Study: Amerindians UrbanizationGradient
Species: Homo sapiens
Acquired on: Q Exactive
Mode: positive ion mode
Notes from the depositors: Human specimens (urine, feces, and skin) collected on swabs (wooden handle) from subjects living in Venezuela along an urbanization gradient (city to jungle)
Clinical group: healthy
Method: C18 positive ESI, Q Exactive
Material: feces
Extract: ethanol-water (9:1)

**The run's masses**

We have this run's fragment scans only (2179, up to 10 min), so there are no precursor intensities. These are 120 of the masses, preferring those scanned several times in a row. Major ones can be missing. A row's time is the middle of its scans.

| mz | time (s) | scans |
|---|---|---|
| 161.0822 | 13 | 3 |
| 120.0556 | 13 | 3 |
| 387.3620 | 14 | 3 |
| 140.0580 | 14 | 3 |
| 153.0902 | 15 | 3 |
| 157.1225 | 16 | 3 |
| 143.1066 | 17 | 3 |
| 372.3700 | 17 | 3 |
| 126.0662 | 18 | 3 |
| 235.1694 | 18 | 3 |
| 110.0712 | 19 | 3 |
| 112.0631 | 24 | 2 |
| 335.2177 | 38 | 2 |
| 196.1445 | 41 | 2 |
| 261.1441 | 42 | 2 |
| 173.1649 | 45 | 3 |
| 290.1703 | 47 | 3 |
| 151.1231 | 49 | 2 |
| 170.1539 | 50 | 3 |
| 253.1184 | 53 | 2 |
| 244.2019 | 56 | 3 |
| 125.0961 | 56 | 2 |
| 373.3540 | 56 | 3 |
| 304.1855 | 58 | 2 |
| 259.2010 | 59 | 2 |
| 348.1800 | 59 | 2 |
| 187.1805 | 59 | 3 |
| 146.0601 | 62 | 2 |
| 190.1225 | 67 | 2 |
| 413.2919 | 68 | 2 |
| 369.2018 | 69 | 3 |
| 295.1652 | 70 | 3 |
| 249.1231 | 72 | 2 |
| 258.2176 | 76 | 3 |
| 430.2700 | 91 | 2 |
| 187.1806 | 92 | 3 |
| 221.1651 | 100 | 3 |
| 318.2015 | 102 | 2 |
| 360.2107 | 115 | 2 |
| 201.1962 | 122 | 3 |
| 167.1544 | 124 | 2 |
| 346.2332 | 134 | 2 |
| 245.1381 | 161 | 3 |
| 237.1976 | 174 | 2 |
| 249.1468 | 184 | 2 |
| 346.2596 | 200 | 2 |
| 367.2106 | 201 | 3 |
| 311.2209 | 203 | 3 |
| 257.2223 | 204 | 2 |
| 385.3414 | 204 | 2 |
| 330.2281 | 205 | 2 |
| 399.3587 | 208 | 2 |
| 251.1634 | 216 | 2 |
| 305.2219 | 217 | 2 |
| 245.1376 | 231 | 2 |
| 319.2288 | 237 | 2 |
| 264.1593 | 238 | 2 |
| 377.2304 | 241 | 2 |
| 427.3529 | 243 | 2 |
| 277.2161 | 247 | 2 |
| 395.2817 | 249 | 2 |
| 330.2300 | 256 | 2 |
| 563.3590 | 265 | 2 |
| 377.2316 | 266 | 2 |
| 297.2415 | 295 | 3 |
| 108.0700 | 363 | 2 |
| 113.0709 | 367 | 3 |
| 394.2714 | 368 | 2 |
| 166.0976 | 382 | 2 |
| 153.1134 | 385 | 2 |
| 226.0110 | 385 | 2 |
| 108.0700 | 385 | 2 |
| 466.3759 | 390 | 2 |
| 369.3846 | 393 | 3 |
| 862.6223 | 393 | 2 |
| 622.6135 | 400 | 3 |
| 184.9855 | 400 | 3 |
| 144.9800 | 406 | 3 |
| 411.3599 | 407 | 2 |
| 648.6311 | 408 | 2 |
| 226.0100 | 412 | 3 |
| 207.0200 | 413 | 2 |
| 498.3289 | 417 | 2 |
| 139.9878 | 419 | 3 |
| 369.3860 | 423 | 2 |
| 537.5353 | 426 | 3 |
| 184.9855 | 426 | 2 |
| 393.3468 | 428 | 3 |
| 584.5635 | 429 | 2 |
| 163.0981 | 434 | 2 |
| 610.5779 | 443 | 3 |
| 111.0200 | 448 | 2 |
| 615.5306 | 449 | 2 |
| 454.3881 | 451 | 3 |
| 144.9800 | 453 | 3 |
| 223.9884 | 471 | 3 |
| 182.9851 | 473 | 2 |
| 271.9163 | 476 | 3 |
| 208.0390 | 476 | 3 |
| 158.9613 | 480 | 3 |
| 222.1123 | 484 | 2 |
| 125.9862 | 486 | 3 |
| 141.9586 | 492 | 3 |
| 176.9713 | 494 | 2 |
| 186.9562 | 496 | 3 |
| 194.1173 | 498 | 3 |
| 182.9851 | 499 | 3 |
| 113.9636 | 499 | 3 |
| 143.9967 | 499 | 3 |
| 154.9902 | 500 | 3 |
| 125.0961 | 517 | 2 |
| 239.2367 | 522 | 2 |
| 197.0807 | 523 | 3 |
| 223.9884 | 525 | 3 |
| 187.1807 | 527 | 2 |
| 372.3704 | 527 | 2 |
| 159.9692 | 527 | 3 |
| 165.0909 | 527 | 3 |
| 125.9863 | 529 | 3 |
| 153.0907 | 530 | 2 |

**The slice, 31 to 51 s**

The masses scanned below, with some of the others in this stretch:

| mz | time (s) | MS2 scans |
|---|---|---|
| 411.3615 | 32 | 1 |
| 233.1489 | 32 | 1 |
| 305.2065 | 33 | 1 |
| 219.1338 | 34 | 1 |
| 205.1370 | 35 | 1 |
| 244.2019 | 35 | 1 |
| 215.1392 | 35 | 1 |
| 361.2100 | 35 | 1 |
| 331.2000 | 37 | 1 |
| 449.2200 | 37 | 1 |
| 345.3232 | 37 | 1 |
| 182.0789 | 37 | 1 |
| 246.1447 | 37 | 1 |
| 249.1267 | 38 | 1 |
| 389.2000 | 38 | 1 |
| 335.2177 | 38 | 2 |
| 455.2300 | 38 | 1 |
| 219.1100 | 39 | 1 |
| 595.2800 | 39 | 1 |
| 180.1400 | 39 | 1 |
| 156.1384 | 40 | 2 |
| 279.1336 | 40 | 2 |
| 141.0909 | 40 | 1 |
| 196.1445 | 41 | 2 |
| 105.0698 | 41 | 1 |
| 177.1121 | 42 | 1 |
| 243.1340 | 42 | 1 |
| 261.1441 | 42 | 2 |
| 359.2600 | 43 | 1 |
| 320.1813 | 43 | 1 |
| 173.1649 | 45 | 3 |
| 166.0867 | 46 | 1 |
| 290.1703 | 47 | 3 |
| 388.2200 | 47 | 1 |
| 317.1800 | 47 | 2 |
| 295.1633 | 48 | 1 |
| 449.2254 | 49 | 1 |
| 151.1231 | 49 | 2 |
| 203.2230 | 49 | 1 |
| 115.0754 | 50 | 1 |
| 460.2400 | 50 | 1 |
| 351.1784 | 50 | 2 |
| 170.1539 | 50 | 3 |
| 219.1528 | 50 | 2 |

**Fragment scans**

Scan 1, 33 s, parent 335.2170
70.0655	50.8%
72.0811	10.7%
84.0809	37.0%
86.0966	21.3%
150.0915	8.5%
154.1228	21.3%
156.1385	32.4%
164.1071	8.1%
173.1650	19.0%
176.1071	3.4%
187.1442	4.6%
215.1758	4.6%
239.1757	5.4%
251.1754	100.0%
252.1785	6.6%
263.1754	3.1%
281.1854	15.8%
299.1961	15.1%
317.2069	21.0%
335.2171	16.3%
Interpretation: C15H31N2O6+; most likely C15H30N2O6 as [M+H]+. No structure assigned.
Annotated peaks: 70.0655 C4H8N+; 72.0811 C4H10N+; 84.0809 C5H10N+; 86.0966 C5H12N+; 150.0915 C9H12NO+; 154.1228 C9H16NO+; 156.1385 C9H18NO+; 164.1071 C10H14NO+; 173.1650 C9H21N2O+; 187.1442 C9H19N2O2+; 215.1758 C11H23N2O2+; 239.1757 C13H23N2O2+; 251.1754 C14H23N2O2+; 281.1854 C15H25N2O3+ loss of 3 H2O; 299.1961 C15H27N2O4+ loss of 2 H2O; 317.2069 C15H29N2O5+ loss of H2O; 335.2171 precursor
Possible structures for C15H30N2O6 [M+H]+ (probability): CCCC(=O)NCCCCCNCC(=O)C(O)C(O)C(O)CO (in silico), p=11%; not listed, p=89%

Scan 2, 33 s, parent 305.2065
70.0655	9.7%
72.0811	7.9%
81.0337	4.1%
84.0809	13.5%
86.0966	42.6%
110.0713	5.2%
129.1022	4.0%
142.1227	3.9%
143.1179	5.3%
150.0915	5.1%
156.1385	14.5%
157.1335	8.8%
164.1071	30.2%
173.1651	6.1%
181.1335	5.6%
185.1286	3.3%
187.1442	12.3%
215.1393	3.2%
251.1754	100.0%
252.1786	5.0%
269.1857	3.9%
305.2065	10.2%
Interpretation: Level 4: C14H28N2O5 | [M+H]+.
Annotated peaks: 70.0655 C4H8N+; 72.0811 C4H10N+; 81.0337 C5H5O+; 84.0809 C5H10N+; 86.0966 C5H12N+; 143.1179 C7H15N2O+; 150.0915 C9H12NO+; 156.1385 C9H18NO+; 157.1335 C8H17N2O+; 164.1071 C10H14NO+; 173.1651 C9H21N2O+; 187.1442 C9H19N2O2+; 251.1754 C14H23N2O2+ loss of 3 H2O; 305.2065 precursor

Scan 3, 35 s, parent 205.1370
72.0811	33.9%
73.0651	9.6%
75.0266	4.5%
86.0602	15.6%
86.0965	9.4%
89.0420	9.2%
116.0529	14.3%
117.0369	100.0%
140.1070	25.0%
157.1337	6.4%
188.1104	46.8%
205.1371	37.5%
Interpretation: Composition C9H21N2OS+; not identified further.
Annotated peaks: 72.0811 C4H10N+; 73.0651 C4H9O+; 75.0266 C3H7S+; 86.0602 C4H8NO+; 86.0965 C5H12N+; 89.0420 C4H9S+; 116.0529 C5H10NS+ loss of C4H11NO; 117.0369 C5H9OS+ loss of C4H12N2; 140.1070 C8H14NO+; 157.1337 C8H17N2O+ loss of CH4S; 188.1104 C9H18NOS+ loss of NH3; 205.1371 precursor

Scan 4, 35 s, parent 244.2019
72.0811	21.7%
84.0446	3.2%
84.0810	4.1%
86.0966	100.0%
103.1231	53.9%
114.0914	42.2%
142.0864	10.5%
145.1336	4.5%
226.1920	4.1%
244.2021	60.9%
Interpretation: C12H26N3O2+; most likely C12H25N3O2 as [M+H]+. No structure assigned. Likely class: Carboxylic acids and derivatives.
Annotated peaks: 72.0811 C4H10N+; 84.0810 C5H10N+; 86.0966 C5H12N+; 103.1231 C5H15N2+; 114.0914 C6H12NO+; 142.0864 C7H12NO2+; 145.1336 C7H17N2O+ loss of C5H9NO; 226.1920 C12H24N3O+ loss of H2O; 244.2021 precursor
Possible structures for C12H25N3O2 [M+H]+ (probability): CC(=O)NC(C(=O)NCCCCCN)C(C)C (in silico), p=21%; not listed, p=79%

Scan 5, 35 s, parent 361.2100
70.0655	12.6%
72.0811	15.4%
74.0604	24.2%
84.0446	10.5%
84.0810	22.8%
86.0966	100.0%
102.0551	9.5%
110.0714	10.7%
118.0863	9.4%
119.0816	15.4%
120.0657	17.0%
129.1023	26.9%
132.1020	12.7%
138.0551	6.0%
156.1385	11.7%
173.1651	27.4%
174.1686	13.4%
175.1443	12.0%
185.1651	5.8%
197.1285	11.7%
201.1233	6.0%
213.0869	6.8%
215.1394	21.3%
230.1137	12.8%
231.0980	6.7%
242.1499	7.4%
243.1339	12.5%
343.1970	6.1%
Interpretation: C15H29N4O6+; most likely C15H28N4O6 as [M+H]+. No structure assigned.
Annotated peaks: 70.0655 C4H8N+; 72.0811 C4H10N+; 74.0604 C3H8NO+; 84.0446 C4H6NO+; 84.0810 C5H10N+; 86.0966 C5H12N+; 102.0551 C4H8NO2+; 110.0714 C5H8N3+; 118.0863 C5H12NO2+; 119.0816 C4H11N2O2+; 120.0657 C4H10NO3+; 129.1023 C6H13N2O+; 132.1020 C6H14NO2+; 138.0551 C7H8NO2+; 156.1385 C9H18NO+; 173.1651 C9H21N2O+; 175.1443 C8H19N2O2+; 185.1651 C10H21N2O+; 197.1285 C10H17N2O2+; 201.1233 C9H17N2O3+; 213.0869 C9H13N2O4+; 215.1394 C10H19N2O3+; 230.1137 C9H16N3O4+; 231.0980 C9H15N2O5+; 242.1499 C11H20N3O3+; 243.1339 C11H19N2O4+; 343.1970 C15H27N4O5+ loss of H2O

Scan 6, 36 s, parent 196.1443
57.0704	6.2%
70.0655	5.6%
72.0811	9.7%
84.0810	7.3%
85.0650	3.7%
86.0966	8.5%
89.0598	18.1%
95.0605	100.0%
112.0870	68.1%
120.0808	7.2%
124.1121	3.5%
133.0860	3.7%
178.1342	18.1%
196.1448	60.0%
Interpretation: Composition C10H18N3O+; not identified further.
Annotated peaks: 57.0704 C4H9+; 70.0655 C4H8N+; 72.0811 C4H10N+; 84.0810 C5H10N+; 86.0966 C5H12N+; 95.0605 C5H7N2+; 112.0870 C5H10N3+ loss of C5H8O; 120.0808 C8H10N+ loss of C2H8N2O; 178.1342 C10H16N3+ loss of H2O; 196.1448 precursor

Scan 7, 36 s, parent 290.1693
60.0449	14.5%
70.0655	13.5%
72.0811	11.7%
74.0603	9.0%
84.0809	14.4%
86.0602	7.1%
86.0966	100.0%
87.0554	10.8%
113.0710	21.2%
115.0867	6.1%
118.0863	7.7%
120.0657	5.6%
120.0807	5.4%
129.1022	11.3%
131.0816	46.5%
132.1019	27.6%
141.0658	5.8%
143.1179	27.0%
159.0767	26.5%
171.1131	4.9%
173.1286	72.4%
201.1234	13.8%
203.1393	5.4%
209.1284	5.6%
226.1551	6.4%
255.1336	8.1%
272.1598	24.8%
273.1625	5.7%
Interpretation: Level 3: related to the [M+H]+ ion of Ser-Ile, CCC(C)C(NC(=O)C(N)CO)C(=O)O, with +C3H5NO (+71.0371 Da). Ion C12H24N3O5+, neutral C12H23N3O5. Treat the relationship as a lead only.
Annotated peaks: 60.0449 C2H6NO+; 70.0655 C4H8N+; 72.0811 C4H10N+; 74.0603 C3H8NO+; 84.0809 C5H10N+; 86.0966 C5H12N+; 87.0554 C3H7N2O+; 118.0863 C5H12NO2+; 120.0657 C4H10NO3+; 131.0816 C5H11N2O2+; 132.1019 C6H14NO2+; 143.1179 C7H15N2O+; 159.0767 C6H11N2O3+; 171.1131 C8H15N2O2+; 173.1286 C8H17N2O2+; 201.1234 C9H17N2O3+ loss of C3H7NO2; 203.1393 C9H19N2O3+ loss of C3H5NO2; 226.1551 C11H20N3O2+ loss of CH2O2 + H2O; 272.1598 C12H22N3O4+ loss of H2O

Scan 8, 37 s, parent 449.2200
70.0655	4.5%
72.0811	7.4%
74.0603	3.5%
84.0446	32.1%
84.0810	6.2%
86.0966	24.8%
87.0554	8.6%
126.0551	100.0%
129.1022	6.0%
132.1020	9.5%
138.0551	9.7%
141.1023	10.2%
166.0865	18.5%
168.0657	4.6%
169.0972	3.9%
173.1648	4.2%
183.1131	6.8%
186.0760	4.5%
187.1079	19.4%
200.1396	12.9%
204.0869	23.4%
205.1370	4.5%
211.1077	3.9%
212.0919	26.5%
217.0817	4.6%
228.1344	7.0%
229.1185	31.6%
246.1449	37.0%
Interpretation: Small ions: 87.0554 C3H7N2O+, 86.0966 C5H12N+, 84.0810 C5H10N+, 84.0446 C4H6NO+, 72.0811 C4H10N+. Formula: undetermined. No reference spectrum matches.

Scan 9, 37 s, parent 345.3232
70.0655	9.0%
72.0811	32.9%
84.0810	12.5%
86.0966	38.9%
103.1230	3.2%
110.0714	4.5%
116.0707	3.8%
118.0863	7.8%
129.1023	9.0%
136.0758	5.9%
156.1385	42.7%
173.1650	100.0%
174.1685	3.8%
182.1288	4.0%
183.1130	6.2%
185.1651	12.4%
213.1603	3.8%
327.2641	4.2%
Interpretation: Composition C18H41N4O2+; not identified further.
Annotated peaks: 70.0655 C4H8N+; 72.0811 C4H10N+; 84.0810 C5H10N+; 86.0966 C5H12N+; 110.0714 C5H8N3+; 118.0863 C5H12NO2+; 129.1023 C6H13N2O+; 136.0758 C8H10NO+; 156.1385 C9H18NO+; 173.1650 C9H21N2O+; 183.1130 C9H15N2O2+; 185.1651 C10H21N2O+

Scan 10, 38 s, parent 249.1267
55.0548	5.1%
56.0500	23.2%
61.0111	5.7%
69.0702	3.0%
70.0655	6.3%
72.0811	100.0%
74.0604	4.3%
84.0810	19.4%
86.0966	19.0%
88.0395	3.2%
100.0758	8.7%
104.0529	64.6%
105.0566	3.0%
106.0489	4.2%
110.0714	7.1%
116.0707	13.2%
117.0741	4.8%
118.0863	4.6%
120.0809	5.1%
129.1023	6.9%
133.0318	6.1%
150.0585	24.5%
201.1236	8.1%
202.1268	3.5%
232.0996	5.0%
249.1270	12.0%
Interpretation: C10H20N2O3S, [M+H]+: met-val or an isomer (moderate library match). CSCCC(N)C(=O)NC(C(=O)O)C(C)C The spectrum does not separate it from CSCCC(NC(=O)C(N)C(C)C)C(=O)O. Compound class: Carboxylic acids and derivatives.
Annotated peaks: 55.0548 C4H7+; 56.0500 C3H6N+; 61.0111 C2H5S+; 69.0702 C5H9+; 70.0655 C4H8N+; 72.0811 C4H10N+; 74.0604 C3H8NO+; 84.0810 C5H10N+; 86.0966 C5H12N+; 104.0529 C4H10NS+; 116.0707 C5H10NO2+; 118.0863 C5H12NO2+; 120.0809 C8H10N+; 129.1023 C6H13N2O+; 201.1236 C9H17N2O3+ loss of CH4S; 232.0996 C10H18NO3S+ loss of NH3; 249.1270 precursor

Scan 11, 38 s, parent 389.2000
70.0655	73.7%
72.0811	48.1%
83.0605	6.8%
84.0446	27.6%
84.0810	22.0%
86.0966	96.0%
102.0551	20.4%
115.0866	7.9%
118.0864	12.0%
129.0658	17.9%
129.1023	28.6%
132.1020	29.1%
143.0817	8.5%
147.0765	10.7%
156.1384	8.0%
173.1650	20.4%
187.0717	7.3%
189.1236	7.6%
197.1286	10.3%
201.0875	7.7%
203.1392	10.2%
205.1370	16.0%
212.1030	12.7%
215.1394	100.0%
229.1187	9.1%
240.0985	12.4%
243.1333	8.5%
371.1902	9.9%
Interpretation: C16H29N4O7+; most likely C16H28N4O7 as [M+H]+. No structure assigned.
Annotated peaks: 70.0655 C4H8N+; 72.0811 C4H10N+; 83.0605 C4H7N2+; 84.0446 C4H6NO+; 84.0810 C5H10N+; 86.0966 C5H12N+; 102.0551 C4H8NO2+; 115.0866 C5H11N2O+; 118.0864 C5H12NO2+; 129.0658 C5H9N2O2+; 129.1023 C6H13N2O+; 132.1020 C6H14NO2+; 143.0817 C6H11N2O2+; 147.0765 C5H11N2O3+; 156.1384 C9H18NO+; 173.1650 C9H21N2O+; 187.0717 C7H11N2O4+; 189.1236 C8H17N2O3+; 197.1286 C10H17N2O2+; 201.0875 C8H13N2O4+; 203.1392 C9H19N2O3+; 212.1030 C9H14N3O3+; 215.1394 C10H19N2O3+; 229.1187 C10H17N2O4+; 240.0985 C10H14N3O4+; 243.1333 C11H19N2O4+
Possible structures for C16H28N4O7 [M+H]+ (probability): Gln-Glu-Ile, CCC(C)C(NC(=O)C(CCC(=O)O)NC(=O)C(N)CCC(N)=O)C(=O)O, p=6%; Glu-Gln-Ile, CCC(C)C(NC(=O)C(CCC(N)=O)NC(=O)C(N)CCC(=O)O)C(=O)O, p=4%; not listed, p=90%

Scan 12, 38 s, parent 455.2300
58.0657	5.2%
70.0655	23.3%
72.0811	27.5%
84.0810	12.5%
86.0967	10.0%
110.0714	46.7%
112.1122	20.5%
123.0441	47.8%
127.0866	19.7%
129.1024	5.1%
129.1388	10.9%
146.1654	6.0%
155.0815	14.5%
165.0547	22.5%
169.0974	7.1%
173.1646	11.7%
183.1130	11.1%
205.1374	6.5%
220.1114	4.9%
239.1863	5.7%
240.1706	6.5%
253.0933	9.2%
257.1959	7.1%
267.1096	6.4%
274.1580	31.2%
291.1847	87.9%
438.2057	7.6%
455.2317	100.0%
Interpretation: Small ions: 146.1654 C7H20N3+, 129.1388 C7H17N2+, 112.1122 C7H14N+, 86.0967 C5H12N+, 84.0810 C5H10N+, 72.0811 C4H10N+, 70.0655 C4H8N+, 58.0657 C3H8N+. Candidate ion formulas, none certain: C24H31N4O5+, score 0.31; C21H35N4O5S+, score 0.10. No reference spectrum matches.

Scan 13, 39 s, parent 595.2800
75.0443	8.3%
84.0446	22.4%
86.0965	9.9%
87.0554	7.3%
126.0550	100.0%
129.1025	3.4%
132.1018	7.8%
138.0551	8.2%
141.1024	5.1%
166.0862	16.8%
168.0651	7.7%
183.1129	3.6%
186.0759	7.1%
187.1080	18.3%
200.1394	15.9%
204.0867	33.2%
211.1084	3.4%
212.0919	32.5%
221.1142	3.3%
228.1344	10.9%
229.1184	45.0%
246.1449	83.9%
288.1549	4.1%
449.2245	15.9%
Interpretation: C24H43N4O13+; most likely C24H42N4O13 as [M+H]+. No structure assigned.
Annotated peaks: 75.0443 C3H7O2+; 84.0446 C4H6NO+; 86.0965 C5H12N+; 87.0554 C3H7N2O+; 126.0550 C6H8NO2+; 132.1018 C6H14NO2+; 138.0551 C7H8NO2+; 141.1024 C7H13N2O+; 166.0862 C9H12NO2+; 168.0651 C8H10NO3+; 186.0759 C8H12NO4+; 187.1080 C8H15N2O3+; 200.1394 C9H18N3O2+; 204.0867 C8H14NO5+; 212.0919 C10H14NO4+; 228.1344 C10H18N3O3+; 229.1184 C10H17N2O4+; 246.1449 C10H20N3O4+; 288.1549 C12H22N3O5+; 449.2245 C18H33N4O9+

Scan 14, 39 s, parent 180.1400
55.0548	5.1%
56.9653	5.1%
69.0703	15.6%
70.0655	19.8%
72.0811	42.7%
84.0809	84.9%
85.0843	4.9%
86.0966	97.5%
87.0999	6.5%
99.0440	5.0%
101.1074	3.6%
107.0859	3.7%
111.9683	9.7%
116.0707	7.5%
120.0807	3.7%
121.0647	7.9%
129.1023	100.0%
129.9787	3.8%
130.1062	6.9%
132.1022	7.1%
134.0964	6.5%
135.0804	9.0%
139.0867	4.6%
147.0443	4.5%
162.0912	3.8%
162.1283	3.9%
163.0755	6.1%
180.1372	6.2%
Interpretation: Small ions: 134.0964 C9H12N+, 86.0966 C5H12N+, 84.0809 C5H10N+, 72.0811 C4H10N+, 70.0655 C4H8N+, 69.0703 C5H9+, 55.0548 C4H7+. Formula: undetermined. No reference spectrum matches.

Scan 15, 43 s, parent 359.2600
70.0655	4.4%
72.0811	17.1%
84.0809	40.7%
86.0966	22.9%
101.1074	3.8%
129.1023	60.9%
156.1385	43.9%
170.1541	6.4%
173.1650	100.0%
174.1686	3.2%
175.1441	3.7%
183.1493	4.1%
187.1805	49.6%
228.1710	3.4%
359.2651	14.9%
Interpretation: Small ions: 86.0966 C5H12N+, 84.0809 C5H10N+, 72.0811 C4H10N+. Formula: undetermined. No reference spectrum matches.

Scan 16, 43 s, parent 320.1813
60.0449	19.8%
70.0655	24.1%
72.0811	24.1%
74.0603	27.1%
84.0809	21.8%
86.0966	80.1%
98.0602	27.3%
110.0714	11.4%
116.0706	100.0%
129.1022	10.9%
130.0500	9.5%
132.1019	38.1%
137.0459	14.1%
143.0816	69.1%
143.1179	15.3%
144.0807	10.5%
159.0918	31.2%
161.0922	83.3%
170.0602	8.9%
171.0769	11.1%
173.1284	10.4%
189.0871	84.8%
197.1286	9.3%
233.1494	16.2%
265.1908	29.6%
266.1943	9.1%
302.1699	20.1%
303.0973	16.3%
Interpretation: C13H26N3O6+; most likely C13H25N3O6 as [M+H]+. No structure assigned. Likely class: Carboxylic acids and derivatives.
Annotated peaks: 60.0449 C2H6NO+; 70.0655 C4H8N+; 72.0811 C4H10N+; 74.0603 C3H8NO+; 84.0809 C5H10N+; 86.0966 C5H12N+; 98.0602 C5H8NO+; 110.0714 C5H8N3+; 116.0706 C5H10NO2+; 129.1022 C6H13N2O+; 130.0500 C5H8NO3+; 132.1019 C6H14NO2+; 143.0816 C6H11N2O2+; 143.1179 C7H15N2O+; 144.0807 C10H10N+; 159.0918 C10H11N2+; 161.0922 C6H13N2O3+; 170.0602 C11H8NO+; 171.0769 C7H11N2O3+; 173.1284 C8H17N2O2+; 189.0871 C7H13N2O4+; 197.1286 C10H17N2O2+; 233.1494 C10H21N2O4+ loss of C3H5NO2; 302.1699 C13H24N3O5+ loss of H2O
Possible structures for C13H25N3O6 [M+H]+ (probability): Ser-Thr-Ile, CCC(C)C(NC(=O)C(NC(=O)C(N)CO)C(C)O)C(=O)O, p=11%; Ser-Thr-Leu, CC(C)CC(NC(=O)C(NC(=O)C(N)CO)C(C)O)C(=O)O, p=9%; not listed, p=80%

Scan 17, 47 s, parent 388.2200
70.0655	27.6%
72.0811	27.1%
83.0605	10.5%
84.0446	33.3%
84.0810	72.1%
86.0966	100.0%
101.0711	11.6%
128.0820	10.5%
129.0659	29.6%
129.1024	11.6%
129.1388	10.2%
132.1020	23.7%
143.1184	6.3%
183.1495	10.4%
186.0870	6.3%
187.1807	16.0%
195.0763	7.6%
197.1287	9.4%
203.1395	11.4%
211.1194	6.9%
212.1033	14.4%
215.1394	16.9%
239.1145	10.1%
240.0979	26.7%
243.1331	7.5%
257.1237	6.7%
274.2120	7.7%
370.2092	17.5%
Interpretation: Best ion formula, uncertain: C16H30N5O6+.
Annotated peaks: 70.0655 C4H8N+; 72.0811 C4H10N+; 83.0605 C4H7N2+; 84.0446 C4H6NO+; 84.0810 C5H10N+; 86.0966 C5H12N+; 101.0711 C4H9N2O+; 128.0820 C5H10N3O+; 129.0659 C5H9N2O2+; 129.1024 C6H13N2O+; 129.1388 C7H17N2+; 132.1020 C6H14NO2+; 143.1184 C7H15N2O+; 183.1495 C10H19N2O+; 186.0870 C7H12N3O3+; 187.1807 C10H23N2O+; 195.0763 C9H11N2O3+; 197.1287 C10H17N2O2+; 203.1395 C9H19N2O3+; 211.1194 C9H15N4O2+; 212.1033 C9H14N3O3+; 215.1394 C10H19N2O3+; 239.1145 C10H15N4O3+; 240.0979 C10H14N3O4+; 257.1237 C10H17N4O4+; 274.2120 C13H28N3O3+; 370.2092 C16H28N5O5+ loss of H2O

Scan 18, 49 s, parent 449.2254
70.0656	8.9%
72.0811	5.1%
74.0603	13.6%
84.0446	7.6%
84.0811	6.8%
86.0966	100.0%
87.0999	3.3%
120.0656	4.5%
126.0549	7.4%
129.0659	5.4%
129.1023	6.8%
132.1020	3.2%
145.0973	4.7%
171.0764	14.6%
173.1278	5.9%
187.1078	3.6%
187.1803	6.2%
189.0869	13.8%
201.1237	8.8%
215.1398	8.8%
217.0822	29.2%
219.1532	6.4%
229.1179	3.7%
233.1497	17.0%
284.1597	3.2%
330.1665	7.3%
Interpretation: C18H33N4O9+; most likely C18H32N4O9 as [M+H]+. No structure assigned. Likely class: Polypeptides.
Annotated peaks: 70.0656 C4H8N+; 72.0811 C4H10N+; 74.0603 C3H8NO+; 84.0446 C4H6NO+; 84.0811 C5H10N+; 86.0966 C5H12N+; 120.0656 C4H10NO3+; 126.0549 C6H8NO2+; 129.0659 C5H9N2O2+; 129.1023 C6H13N2O+; 145.0973 C6H13N2O2+; 171.0764 C7H11N2O3+; 173.1278 C8H17N2O2+; 187.1803 C10H23N2O+; 189.0869 C7H13N2O4+; 201.1237 C9H17N2O3+; 215.1398 C10H19N2O3+; 217.0822 C8H13N2O5+; 233.1497 C10H21N2O4+; 330.1665 C14H24N3O6+

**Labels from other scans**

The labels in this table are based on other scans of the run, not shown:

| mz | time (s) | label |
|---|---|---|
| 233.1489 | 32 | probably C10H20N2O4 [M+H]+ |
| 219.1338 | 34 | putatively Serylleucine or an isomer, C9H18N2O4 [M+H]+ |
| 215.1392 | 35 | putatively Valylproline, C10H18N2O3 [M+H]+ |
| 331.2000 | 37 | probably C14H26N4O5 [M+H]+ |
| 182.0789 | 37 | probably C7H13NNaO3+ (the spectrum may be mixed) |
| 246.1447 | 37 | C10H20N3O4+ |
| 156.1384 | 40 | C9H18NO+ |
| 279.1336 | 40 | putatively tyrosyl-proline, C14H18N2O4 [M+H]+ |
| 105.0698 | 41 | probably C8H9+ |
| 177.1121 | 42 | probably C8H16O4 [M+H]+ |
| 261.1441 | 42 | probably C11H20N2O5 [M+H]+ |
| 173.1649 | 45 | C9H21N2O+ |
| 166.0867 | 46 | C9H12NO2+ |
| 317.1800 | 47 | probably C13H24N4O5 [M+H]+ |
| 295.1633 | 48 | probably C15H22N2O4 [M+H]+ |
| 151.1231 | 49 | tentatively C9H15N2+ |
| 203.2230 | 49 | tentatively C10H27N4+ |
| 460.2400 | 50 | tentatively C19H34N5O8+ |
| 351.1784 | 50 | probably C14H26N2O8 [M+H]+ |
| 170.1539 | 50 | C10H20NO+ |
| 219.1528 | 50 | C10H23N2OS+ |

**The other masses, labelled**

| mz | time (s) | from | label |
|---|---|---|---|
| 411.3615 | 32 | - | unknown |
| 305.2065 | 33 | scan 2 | probably C14H28N2O5 [M+H]+ |
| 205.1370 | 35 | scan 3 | C9H21N2OS+ |
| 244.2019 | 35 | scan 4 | probably C12H25N3O2 [M+H]+ |
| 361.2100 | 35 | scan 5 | probably C15H28N4O6 [M+H]+ |
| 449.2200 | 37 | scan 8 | unknown |
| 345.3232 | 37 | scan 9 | C18H41N4O2+ |
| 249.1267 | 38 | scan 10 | tentatively met-val or an isomer, C10H20N2O3S [M+H]+ |
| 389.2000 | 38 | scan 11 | probably C16H28N4O7 [M+H]+ |
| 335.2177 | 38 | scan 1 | probably C15H30N2O6 [M+H]+ |
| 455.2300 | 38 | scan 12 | unknown |
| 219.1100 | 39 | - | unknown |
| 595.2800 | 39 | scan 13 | probably C24H42N4O13 [M+H]+ |
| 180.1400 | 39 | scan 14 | unknown |
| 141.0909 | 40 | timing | probably [M+H-2H2O]+ of the molecule that gives 177.1121 (C8H16O4) |
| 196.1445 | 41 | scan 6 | C10H18N3O+ |
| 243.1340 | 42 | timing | probably [M+H-H2O]+ of the molecule that gives 261.1441 (C11H20N2O5) |
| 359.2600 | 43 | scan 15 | unknown |
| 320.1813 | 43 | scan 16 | probably C13H25N3O6 [M+H]+ |
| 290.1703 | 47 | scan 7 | probably C12H23N3O5 [M+H]+ |
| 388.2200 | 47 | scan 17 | tentatively C16H30N5O6+ |
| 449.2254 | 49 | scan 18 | probably C18H32N4O9 [M+H]+ |
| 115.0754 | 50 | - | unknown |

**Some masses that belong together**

- At 42 s, 2 masses probably come from one molecule, C8H16O4: 177.1121 [M+H]+ and 141.0909 [M+H-2H2O]+.
- At 42 s, 2 masses probably come from one molecule, C11H20N2O5: 261.1441 [M+H]+ and 243.1340 [M+H-H2O]+.